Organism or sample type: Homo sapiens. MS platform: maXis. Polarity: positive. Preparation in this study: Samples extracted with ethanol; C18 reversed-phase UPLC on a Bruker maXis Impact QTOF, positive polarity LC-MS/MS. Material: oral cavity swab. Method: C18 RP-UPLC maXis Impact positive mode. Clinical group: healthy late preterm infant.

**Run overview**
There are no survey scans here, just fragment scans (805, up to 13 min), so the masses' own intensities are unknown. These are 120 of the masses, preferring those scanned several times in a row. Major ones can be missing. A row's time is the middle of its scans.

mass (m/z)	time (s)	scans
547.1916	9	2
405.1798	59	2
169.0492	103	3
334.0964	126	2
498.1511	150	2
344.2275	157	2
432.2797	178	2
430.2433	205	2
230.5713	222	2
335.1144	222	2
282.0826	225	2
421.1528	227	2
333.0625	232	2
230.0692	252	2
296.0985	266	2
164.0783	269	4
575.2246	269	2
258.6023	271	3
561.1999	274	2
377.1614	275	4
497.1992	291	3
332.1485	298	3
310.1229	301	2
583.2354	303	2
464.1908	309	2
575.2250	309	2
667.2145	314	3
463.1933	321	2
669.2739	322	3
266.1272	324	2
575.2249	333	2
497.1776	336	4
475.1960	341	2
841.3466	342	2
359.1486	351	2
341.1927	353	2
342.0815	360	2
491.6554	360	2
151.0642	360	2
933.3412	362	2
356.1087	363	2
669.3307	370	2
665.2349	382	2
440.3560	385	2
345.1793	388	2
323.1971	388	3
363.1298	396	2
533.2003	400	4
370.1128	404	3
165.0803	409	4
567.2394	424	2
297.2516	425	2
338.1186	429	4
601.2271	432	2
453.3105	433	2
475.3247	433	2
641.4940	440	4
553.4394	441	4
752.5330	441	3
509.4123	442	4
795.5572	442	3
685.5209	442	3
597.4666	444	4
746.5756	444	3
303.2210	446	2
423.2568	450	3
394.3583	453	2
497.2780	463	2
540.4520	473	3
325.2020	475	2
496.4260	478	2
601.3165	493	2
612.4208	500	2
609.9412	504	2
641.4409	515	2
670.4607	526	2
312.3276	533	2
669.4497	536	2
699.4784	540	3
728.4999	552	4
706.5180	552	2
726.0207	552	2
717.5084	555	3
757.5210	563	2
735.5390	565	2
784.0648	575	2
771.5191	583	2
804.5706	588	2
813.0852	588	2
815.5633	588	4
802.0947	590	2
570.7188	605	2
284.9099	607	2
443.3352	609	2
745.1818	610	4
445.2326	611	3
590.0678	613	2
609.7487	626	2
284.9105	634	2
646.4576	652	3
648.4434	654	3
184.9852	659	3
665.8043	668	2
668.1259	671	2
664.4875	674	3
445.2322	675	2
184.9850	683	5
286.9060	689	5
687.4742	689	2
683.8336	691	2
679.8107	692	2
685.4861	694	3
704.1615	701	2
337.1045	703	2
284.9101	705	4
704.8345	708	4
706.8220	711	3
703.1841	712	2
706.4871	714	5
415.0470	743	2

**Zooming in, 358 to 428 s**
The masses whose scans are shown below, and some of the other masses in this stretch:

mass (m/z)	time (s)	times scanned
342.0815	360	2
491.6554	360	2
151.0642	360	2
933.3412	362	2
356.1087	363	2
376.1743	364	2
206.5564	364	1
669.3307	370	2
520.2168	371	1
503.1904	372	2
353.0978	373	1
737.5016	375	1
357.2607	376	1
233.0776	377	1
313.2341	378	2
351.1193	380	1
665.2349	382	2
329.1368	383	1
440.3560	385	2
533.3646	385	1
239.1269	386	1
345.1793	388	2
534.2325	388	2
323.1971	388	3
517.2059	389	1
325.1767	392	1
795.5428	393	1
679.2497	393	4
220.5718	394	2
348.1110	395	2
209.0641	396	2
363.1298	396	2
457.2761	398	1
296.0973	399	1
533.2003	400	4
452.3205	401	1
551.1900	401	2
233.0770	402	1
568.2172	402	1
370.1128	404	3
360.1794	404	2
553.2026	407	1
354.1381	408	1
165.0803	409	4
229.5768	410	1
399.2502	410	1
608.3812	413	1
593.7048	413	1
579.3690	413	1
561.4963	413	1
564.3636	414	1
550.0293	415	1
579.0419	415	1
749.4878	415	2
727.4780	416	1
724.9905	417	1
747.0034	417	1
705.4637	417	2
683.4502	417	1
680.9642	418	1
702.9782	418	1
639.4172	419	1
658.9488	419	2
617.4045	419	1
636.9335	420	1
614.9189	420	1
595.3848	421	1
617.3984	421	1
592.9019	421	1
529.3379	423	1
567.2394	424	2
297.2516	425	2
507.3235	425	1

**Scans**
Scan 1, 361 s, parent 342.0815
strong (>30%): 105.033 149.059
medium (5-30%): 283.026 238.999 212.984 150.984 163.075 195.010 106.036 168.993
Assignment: Reads as calcium adduct ion (CaC17H19N2OCl+).

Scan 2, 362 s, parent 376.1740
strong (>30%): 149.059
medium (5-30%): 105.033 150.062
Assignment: Likely Triethylene glycol dibenzoate, O=C(OCCOCCOCCOC(=O)c1ccccc1)c1ccccc1 (C20H22O6, [M+NH4]+). This scan alone may not settle the call.
Chance of each structure for C20H22O6 [M+NH4]+:
  Triethylene glycol dibenzoate, O=C(OCCOCCOCCOC(=O)c1ccccc1)c1ccccc1 0.90
  not listed 0.10
Assigned peaks:
  105.033 = C7H5O+ benzoyl
  149.059 = C9H9O2+

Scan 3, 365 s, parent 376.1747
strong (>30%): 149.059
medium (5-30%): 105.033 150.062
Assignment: [M+NH4]+ of C20H22O6: Triethylene glycol dibenzoate, O=C(OCCOCCOCCOC(=O)c1ccccc1)c1ccccc1. Likely class: Benzene and substituted derivatives.
Chance of each structure for C20H22O6 [M+NH4]+:
  Triethylene glycol dibenzoate, O=C(OCCOCCOCCOC(=O)c1ccccc1)c1ccccc1 0.97
  not listed 0.03
Assigned peaks:
  105.033 = C7H5O+ benzoyl
  149.059 = C9H9O2+

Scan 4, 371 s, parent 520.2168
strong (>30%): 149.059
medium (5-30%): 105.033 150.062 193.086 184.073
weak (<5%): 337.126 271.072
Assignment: Ion C26H34NO10+, likely [M+NH4]+ of C26H30O10; structure open. Likely class: Benzene and substituted derivatives. This scan alone may not settle the call.
Chance of each structure for C26H30O10 [M+NH4]+:
  O=C(CCC(=O)OCCOCCOC(=O)c1ccccc1)OCCOCCOC(=O)c1ccccc1 (in silico) 0.21
  not listed 0.79
Assigned peaks:
  105.033 = C7H5O+
  149.059 = C9H9O2+
  193.086 = C11H13O3+
  337.126 = C17H21O7+

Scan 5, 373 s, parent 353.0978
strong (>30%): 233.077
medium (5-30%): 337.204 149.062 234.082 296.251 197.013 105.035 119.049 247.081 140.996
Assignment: Ion C18H18NaO6+, likely [M+Na]+ of C18H18O6; structure open. This scan alone may not settle the call.
Chance of each structure for C18H18O6 [M+Na]+:
  O=C(OCCOCCOC(=O)c1ccccc1O)c1ccccc1 (in silico) 0.18
  not listed 0.82
Assigned peaks:
  105.035 = C7H5O+
  149.062 = C9H9O2+
  233.077 = C11H14NaO4+

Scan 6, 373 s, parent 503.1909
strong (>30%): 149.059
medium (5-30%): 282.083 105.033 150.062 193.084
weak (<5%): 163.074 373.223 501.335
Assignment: Elutes with scan 4, and together they fit one molecule, C26H30O10, as [M+NH4]+ there and [M+H]+ here. The ion is then C26H31O10+.
Chance of each structure for C26H30O10 [M+H]+:
  O=C(CCC(=O)OCCOCCOC(=O)c1ccccc1)OCCOCCOC(=O)c1ccccc1 (in silico) 0.22
  not listed 0.78
Assigned peaks:
  105.033 = C7H5O+
  149.059 = C9H9O2+
  163.074 = C10H11O2+
  193.084 = C11H13O3+

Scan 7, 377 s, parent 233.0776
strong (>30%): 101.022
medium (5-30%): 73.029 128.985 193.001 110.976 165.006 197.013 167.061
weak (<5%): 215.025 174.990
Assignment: Formula candidates: C8H13N2O6+ 0.17. Small ions: 73.029 C3H5O2+.

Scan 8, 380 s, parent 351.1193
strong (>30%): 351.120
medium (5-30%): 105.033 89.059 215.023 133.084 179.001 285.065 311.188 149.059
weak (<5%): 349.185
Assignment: Ion formula C21H19O5+; adduct and structure open. This scan alone may not settle the call.

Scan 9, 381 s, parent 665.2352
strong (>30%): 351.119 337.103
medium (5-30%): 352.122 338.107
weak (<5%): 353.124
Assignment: Formula candidates: C39H37O10+ 0.08.

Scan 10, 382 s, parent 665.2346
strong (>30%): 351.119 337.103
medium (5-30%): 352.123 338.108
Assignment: Formula candidates: C28H41O18+ 0.09.

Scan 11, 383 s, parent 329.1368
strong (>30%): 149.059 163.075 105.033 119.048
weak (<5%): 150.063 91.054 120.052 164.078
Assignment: [M+H]+ of C19H20O5; best candidate, uncertain: 2-(2-benzoyloxyethoxy)ethyl 4-methylbenzoate, Cc1ccc(C(=O)OCCOCCOC(=O)c2ccccc2)cc1. Likely class: Benzene and substituted derivatives. This scan alone may not settle the call.
Chance of each structure for C19H20O5 [M+H]+:
  2-(2-benzoyloxyethoxy)ethyl 4-methylbenzoate, Cc1ccc(C(=O)OCCOCCOC(=O)c2ccccc2)cc1 0.54
  not listed 0.46
Assigned peaks:
  105.033 = C7H5O+
  119.048 = C8H7O+
  149.059 = C9H9O2+
  163.075 = C10H11O2+

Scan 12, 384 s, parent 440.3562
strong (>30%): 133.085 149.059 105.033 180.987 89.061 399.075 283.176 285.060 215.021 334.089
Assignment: Best ion formula, uncertain: C22H50NO7+. This scan alone may not settle the call.
Chance of each structure for C22H46O7 [M+NH4]+:
  CCCCCCCCCCOCCOCCOCCOCCOCCOCCO 0.29
  not listed 0.71
Assigned peaks:
  89.061 = C4H9O2+
  105.033 = C7H5O+
  133.085 = C6H13O3+
  149.059 = C9H9O2+
  283.176 = C12H27O7+

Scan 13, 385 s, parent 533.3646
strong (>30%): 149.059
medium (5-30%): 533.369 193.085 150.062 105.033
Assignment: Best ion formula, uncertain: C26H54NaO9+. This ion alone may not settle the call.

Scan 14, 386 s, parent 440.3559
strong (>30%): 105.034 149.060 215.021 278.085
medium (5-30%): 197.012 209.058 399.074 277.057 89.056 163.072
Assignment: Best ion formula, uncertain: C22H50NO7+. This scan alone may not settle the call.

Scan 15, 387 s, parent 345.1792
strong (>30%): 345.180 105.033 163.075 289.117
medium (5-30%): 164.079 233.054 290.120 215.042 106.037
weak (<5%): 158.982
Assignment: Ion C15H31NaO5P+, likely [M+Na]+ of C15H31O5P; structure open. Likely class: Organic phosphonic acids and derivatives. This scan alone may not settle the call.
Chance of each structure for C15H31O5P [M+Na]+:
  butyl 3-dibutoxyphosphorylpropanoate, CCCCOC(=O)CCP(=O)(OCCCC)OCCCC 0.33
  butyl 2-dibutoxyphosphorylpropanoate, CCCCOC(=O)C(C)P(=O)(OCCCC)OCCCC 0.05
  not listed 0.62
Assigned peaks:
  105.033 = C7H5O+
  158.982 = C3H5NaO4P+
  215.042 = C7H13NaO4P+
  233.054 = C7H15NaO5P+
  289.117 = C11H23NaO5P+ (loss of C4H8)
  345.180 = C15H31NaO5P+ precursor

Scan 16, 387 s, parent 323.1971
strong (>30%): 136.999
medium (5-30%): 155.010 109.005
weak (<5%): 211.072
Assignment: Comes out with scan 15, and the two masses fit one molecule, C15H31O5P, as [M+Na]+ there and [M+H]+ here. Likely butyl 3-dibutoxyphosphorylpropanoate, CCCCOC(=O)CCP(=O)(OCCCC)OCCCC (C15H31O5P, [M+H]+). Likely class: Organic phosphonic acids and derivatives.
Chance of each structure for C15H31O5P [M+H]+:
  butyl 3-dibutoxyphosphorylpropanoate, CCCCOC(=O)CCP(=O)(OCCCC)OCCCC 0.72
  not listed 0.28
Assigned peaks:
  109.005 = C2H6O3P+
  136.999 = C3H6O4P+
  155.010 = C3H8O5P+
  211.072 = C7H16O5P+

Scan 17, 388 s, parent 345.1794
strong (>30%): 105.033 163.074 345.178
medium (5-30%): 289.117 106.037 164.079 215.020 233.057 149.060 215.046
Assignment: Elutes with scan 16, and the two masses fit one molecule, C15H31O5P, as [M+H]+ there and [M+Na]+ here. That would make the ion C15H31NaO5P+.
Chance of each structure for C15H31O5P [M+Na]+:
  butyl 3-dibutoxyphosphorylpropanoate, CCCCOC(=O)CCP(=O)(OCCCC)OCCCC 0.33
  butyl 2-dibutoxyphosphorylpropanoate, CCCCOC(=O)C(C)P(=O)(OCCCC)OCCCC 0.05
  not listed 0.62
Assigned peaks:
  149.060 = C9H9O2+
  215.046 = C7H13NaO4P+
  233.057 = C7H15NaO5P+
  289.117 = C11H23NaO5P+ (loss of C4H8)
  345.178 = C15H31NaO5P+ precursor

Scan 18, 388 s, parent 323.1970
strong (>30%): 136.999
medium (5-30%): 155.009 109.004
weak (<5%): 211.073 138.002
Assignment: Comes out with scan 15, and the two masses fit one molecule, C15H31O5P, as [M+Na]+ there and [M+H]+ here. Likely butyl 3-dibutoxyphosphorylpropanoate, CCCCOC(=O)CCP(=O)(OCCCC)OCCCC (C15H31O5P, [M+H]+). Likely class: Organic phosphonic acids and derivatives.
Chance of each structure for C15H31O5P [M+H]+:
  butyl 3-dibutoxyphosphorylpropanoate, CCCCOC(=O)CCP(=O)(OCCCC)OCCCC 0.72
  not listed 0.28
Assigned peaks:
  109.004 = C2H6O3P+
  136.999 = C3H6O4P+
  155.009 = C3H8O5P+
  211.073 = C7H16O5P+

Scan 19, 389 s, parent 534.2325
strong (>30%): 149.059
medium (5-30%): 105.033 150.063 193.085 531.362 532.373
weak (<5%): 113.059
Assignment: Ion C27H36NO10+, likely [M+NH4]+ of C27H32O10; structure open.
Chance of each structure for C27H32O10 [M+NH4]+:
  O=C(CCCC(=O)OCCOCCOC(=O)c1ccccc1)OCCOCCOC(=O)c1ccccc1 (in silico) 0.17
  CC(CC(=O)OCCOCCOC(=O)c1ccccc1)C(=O)OCCOCCOC(=O)c1ccccc1 (in silico) 0.03
  not listed 0.80
Assigned peaks:
  105.033 = C7H5O+
  113.059 = C6H9O2+
  149.059 = C9H9O2+
  193.085 = C11H13O3+

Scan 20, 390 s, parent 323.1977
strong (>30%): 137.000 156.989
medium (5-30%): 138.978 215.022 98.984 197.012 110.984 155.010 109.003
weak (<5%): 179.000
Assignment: Comes out with scan 15, and together they fit one molecule, C15H31O5P, as [M+Na]+ there and [M+H]+ here. The ion is then C15H32O5P+.
Chance of each structure for C15H31O5P [M+H]+:
  butyl 3-dibutoxyphosphorylpropanoate, CCCCOC(=O)CCP(=O)(OCCCC)OCCCC 0.35
  butyl 2-dibutoxyphosphorylpropanoate, CCCCOC(=O)C(C)P(=O)(OCCCC)OCCCC 0.07
  not listed 0.58
Assigned peaks:
  98.984 = H4O4P+
  110.984 = CH4O4P+
  137.000 = C3H6O4P+
  138.978 = C2H4O5P+
  155.010 = C3H8O5P+

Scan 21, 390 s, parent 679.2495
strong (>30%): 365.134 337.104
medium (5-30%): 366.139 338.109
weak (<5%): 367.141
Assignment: Ion C38H40NaO10+, likely [2M+Na]+ of C19H20O5; structure open. This ion alone may not settle the call.

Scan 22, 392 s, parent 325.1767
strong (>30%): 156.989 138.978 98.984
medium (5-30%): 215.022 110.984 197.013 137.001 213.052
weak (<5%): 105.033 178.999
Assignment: Ion C14H30O6P+, likely [M+H]+ of C14H29O6P; structure open.
Chance of each structure for C14H29O6P [M+H]+:
  CCCCOC(=O)COP(=O)(OCCCC)OCCCC (in silico) 0.10
  not listed 0.90
Assigned peaks:
  98.984 = H4O4P+
  105.033 = C7H5O+
  110.984 = CH4O4P+
  137.001 = C3H6O4P+
  138.978 = C2H4O5P+
  156.989 = C2H6O6P+
  213.052 = C6H14O6P+

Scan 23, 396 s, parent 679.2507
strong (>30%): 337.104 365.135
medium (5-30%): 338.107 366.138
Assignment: Best ion formula, uncertain: C38H40NaO10+. This ion alone may not settle the call.

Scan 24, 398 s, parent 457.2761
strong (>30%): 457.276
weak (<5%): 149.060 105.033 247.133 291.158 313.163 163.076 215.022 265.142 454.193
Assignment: Ion C22H42NaO8+, likely [M+Na]+ of C22H42O8; structure open. This scan alone may not settle the call.
Chance of each structure for C22H42O8 [M+Na]+:
  Bis[2-(2-butoxyethoxy)ethyl] hexandioate, CCCCOCCOCCOC(=O)CCCCC(=O)OCCOCCOCCCC 0.23
  bis[2-(2-butoxyethoxy)ethyl] 3-methylpentanedioate, CCCCOCCOCCOC(=O)CC(C)CC(=O)OCCOCCOCCCC 0.03
  bis[2-(2-butoxyethoxy)ethyl] 2,3-dimethylbutanedioate, CCCCOCCOCCOC(=O)C(C)C(C)C(=O)OCCOCCOCCCC 0.03
  not listed 0.71
Assigned peaks:
  149.060 = C9H9O2+
  163.076 = C10H11O2+
  265.142 = C13H22NaO4+
  313.163 = C14H26NaO6+
  457.276 = C22H42NaO8+ precursor

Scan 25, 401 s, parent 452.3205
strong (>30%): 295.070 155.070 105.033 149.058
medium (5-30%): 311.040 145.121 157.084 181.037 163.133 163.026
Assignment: Comes out with scan 24, and together they fit one molecule, C22H42O8, as [M+Na]+ there and [M+NH4]+ here. The ion is then C22H46NO8+.

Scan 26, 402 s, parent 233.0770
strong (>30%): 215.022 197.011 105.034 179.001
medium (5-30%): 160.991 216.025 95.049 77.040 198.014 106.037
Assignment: Ion formula C11H14NaO4+; adduct and structure open. This ion alone may not settle the call. Some main peaks are unassigned, so the spectrum may be mixed.

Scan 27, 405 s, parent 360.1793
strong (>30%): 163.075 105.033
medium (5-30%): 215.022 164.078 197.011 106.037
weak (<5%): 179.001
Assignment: [M+NH4]+ of C20H22O5; best candidate, uncertain: Di(propylene glycol) dibenzoate, CC(COCC(C)OC(=O)c1ccccc1)OC(=O)c1ccccc1. Likely class: Benzene and substituted derivatives.
Chance of each structure for C20H22O5 [M+NH4]+:
  Di(propylene glycol) dibenzoate, CC(COCC(C)OC(=O)c1ccccc1)OC(=O)c1ccccc1 0.62
  2-(2-benzoyloxypropoxy)propyl benzoate, CC(COC(=O)c1ccccc1)OCC(C)OC(=O)c1ccccc1 0.14
  2-(1-benzoyloxypropan-2-yloxy)propyl benzoate, CC(COC(=O)c1ccccc1)OC(C)COC(=O)c1ccccc1 0.06
  3-(3-benzoyloxypropoxy)propyl benzoate, O=C(OCCCOCCCOC(=O)c1ccccc1)c1ccccc1 0.04
  not listed 0.14
Assigned peaks:
  105.033 = C7H5O+
  163.075 = C10H11O2+

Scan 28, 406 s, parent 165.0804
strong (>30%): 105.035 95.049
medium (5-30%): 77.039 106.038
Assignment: Best ion formula, uncertain: C10H11O2+. The selected precursor is its M+2 isotope peak.

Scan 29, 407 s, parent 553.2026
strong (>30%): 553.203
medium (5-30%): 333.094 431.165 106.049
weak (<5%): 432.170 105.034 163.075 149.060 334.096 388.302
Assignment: Ion C28H34NaO10+, likely [M+Na]+ of C28H34O10; structure open.
Chance of each structure for C28H34O10 [M+Na]+:
  bis[2-(2-benzoyloxyethoxy)ethyl] hexanedioate, O=C(CCCCC(=O)OCCOCCOC(=O)c1ccccc1)OCCOCCOC(=O)c1ccccc1 0.07
  O=C(CCC(=O)OCCOCCOC(=O)c1ccccc1)OCCCOCCCOC(=O)c1ccccc1 (in silico) 0.04
  not listed 0.89
Assigned peaks:
  105.034 = C7H5O+
  149.060 = C9H9O2+
  431.165 = C21H28NaO8+
  553.203 = C28H34NaO10+ precursor

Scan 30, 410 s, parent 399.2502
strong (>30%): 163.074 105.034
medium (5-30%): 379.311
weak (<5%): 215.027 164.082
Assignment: [M+H]+ of C18H39O7P; best candidate, uncertain: Tri(butoxyethyl)phosphate, CCCCOCCOP(=O)(OCCOCCCC)OCCOCCCC. This scan alone may not settle the call.
Chance of each structure for C18H39O7P [M+H]+:
  Tri(butoxyethyl)phosphate, CCCCOCCOP(=O)(OCCOCCCC)OCCOCCCC 0.74
  tris[1-(2-methylpropoxy)ethyl] phosphate, CC(C)COC(C)OP(=O)(OC(C)OCC(C)C)OC(C)OCC(C)C 0.03
  tris[2-(2-methylpropoxy)ethyl] phosphate, CC(C)COCCOP(=O)(OCCOCC(C)C)OCCOCC(C)C 0.03
  not listed 0.20
Assigned peaks:
  105.034 = C7H5O+
  163.074 = C10H11O2+

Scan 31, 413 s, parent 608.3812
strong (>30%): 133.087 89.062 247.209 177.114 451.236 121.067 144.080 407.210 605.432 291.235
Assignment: Best ion formula, uncertain: C26H58NO14+. This scan alone may not settle the call.
Assigned peaks:
  121.067 = C8H9O+
  133.087 = C6H13O3+
  177.114 = C8H17O4+
  247.209 = C17H27O+
  291.235 = C19H31O2+

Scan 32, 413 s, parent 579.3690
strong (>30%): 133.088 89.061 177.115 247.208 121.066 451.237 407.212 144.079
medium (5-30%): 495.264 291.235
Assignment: Small ions: 89.061 C4H9O2+. Often a marker: 89.061 (polyethylene glycol unit); isomers are possible.

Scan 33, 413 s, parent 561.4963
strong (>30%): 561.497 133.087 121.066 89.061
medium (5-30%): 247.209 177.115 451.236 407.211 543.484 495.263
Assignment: Neutral losses: H2O to 543.484. Small ions: 89.061 C4H9O2+. Often a marker: 89.061 (polyethylene glycol unit); isomers are possible.

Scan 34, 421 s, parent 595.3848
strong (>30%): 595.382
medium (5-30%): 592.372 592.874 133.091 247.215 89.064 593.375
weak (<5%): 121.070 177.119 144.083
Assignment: Best ion formula, uncertain: C31H56NaO9+. This scan alone may not settle the call.

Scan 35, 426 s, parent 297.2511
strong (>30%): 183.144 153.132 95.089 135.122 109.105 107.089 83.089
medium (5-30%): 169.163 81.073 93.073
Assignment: No confident match or formula.

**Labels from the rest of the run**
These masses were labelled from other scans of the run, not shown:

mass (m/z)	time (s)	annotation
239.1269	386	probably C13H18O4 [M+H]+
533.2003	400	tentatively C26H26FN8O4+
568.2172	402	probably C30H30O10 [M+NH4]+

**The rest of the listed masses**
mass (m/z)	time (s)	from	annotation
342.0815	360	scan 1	probably a calcium adduct ion
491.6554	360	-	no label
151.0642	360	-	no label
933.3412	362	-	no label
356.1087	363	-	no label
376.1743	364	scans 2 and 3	likely Triethylene glycol dibenzoate, C20H22O6 [M+NH4]+, usually a lab contaminant
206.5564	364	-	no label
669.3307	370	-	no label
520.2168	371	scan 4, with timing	probably [M+NH4]+ of the molecule that gives 503.1904 (C26H30O10)
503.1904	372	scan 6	probably C26H30O10 [M+H]+
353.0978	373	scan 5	probably C18H18O6 [M+Na]+
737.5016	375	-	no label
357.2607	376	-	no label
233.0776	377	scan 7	no label
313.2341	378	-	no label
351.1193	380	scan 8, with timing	probably C21H19O5+, though it may just be [M+Na]+ of the molecule that gives 329.1368 (tentatively 2-(2-benzoyloxyethoxy)ethyl 4-methylbenzoate), usually a lab contaminant
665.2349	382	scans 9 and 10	no label
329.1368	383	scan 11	tentatively 2-(2-benzoyloxyethoxy)ethyl 4-methylbenzoate, C19H20O5 [M+H]+, usually a lab contaminant
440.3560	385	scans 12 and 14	tentatively C22H50NO7+
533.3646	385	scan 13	tentatively C26H54NaO9+
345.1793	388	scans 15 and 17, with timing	probably [M+Na]+ of the molecule that gives 323.1971 (likely butyl 3-dibutoxyphosphorylpropanoate), usually a lab contaminant
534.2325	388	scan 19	probably C27H32O10 [M+NH4]+
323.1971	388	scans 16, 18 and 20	likely butyl 3-dibutoxyphosphorylpropanoate, C15H31O5P [M+H]+, usually a lab contaminant
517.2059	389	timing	probably [M+H]+ of the molecule that gives 534.2325 (C27H32O10)
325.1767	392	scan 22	probably C14H29O6P [M+H]+
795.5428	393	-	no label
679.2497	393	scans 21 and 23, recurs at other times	probably C19H20O5 [2M+Na]+ (perhaps background, or a peak's tail)
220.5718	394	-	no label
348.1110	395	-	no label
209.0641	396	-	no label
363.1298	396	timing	probably [M+K]+ of the molecule that gives 325.1767 (C14H29O6P)
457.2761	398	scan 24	probably C22H42O8 [M+Na]+
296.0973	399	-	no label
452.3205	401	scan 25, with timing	probably [M+NH4]+ of the molecule that gives 457.2761 (C22H42O8)
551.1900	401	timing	probably [M+H]+ of the molecule that gives 568.2172 (C30H30O10)
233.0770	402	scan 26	probably C11H14NaO4+ (the spectrum may be mixed)
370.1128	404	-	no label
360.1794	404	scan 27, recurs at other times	tentatively Di(propylene glycol) dibenzoate, C20H22O5 [M+NH4]+, usually a lab contaminant (perhaps background, or a peak's tail)
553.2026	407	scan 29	probably C28H34O10 [M+Na]+
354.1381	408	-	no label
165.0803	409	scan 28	perhaps an isotope peak of C10H11O2+
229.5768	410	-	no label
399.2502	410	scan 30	tentatively Tri(butoxyethyl)phosphate, C18H39O7P [M+H]+, usually a lab contaminant
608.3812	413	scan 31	tentatively C26H58NO14+
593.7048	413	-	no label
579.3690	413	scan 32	no label
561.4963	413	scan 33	no label
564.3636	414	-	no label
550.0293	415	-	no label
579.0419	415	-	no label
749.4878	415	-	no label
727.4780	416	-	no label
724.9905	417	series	likely an ethoxylated polymer, in a series with steps of C2H4O
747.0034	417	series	likely an ethoxylated polymer, in a series with steps of C2H4O
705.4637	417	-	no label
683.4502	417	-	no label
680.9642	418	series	likely an ethoxylated polymer, in a series with steps of C2H4O
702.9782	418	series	likely an ethoxylated polymer, in a series with steps of C2H4O
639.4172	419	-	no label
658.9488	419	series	likely an ethoxylated polymer, in a series with steps of C2H4O
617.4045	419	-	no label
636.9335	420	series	likely an ethoxylated polymer, in a series with steps of C2H4O
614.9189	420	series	likely an ethoxylated polymer, in a series with steps of C2H4O
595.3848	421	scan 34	tentatively C31H56NaO9+
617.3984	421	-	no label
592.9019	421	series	likely an ethoxylated polymer, in a series with steps of C2H4O
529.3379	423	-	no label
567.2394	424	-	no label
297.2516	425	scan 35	no label
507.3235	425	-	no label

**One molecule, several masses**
- At 372 s, 2 masses probably come from one molecule, C26H30O10: 503.1904 [M+H]+ and 520.2168 [M+NH4]+.
- At 388 s, 2 masses probably come from one molecule, C27H32O10: 534.2325 [M+NH4]+ and 517.2059 [M+H]+.
- At 388 s, 2 masses probably come from one molecule, likely butyl 3-dibutoxyphosphorylpropanoate (C15H31O5P), usually a lab contaminant: 323.1971 [M+H]+ and 345.1793 [M+Na]+.
- At 392 s, 2 masses probably come from one molecule, C14H29O6P: 325.1767 [M+H]+ and 363.1298 [M+K]+.
- At 398 s, 2 masses probably come from one molecule, C22H42O8: 457.2761 [M+Na]+ and 452.3205 [M+NH4]+.
- At 402 s, 2 masses probably come from one molecule, C30H30O10: 568.2172 [M+NH4]+ and 551.1900 [M+H]+.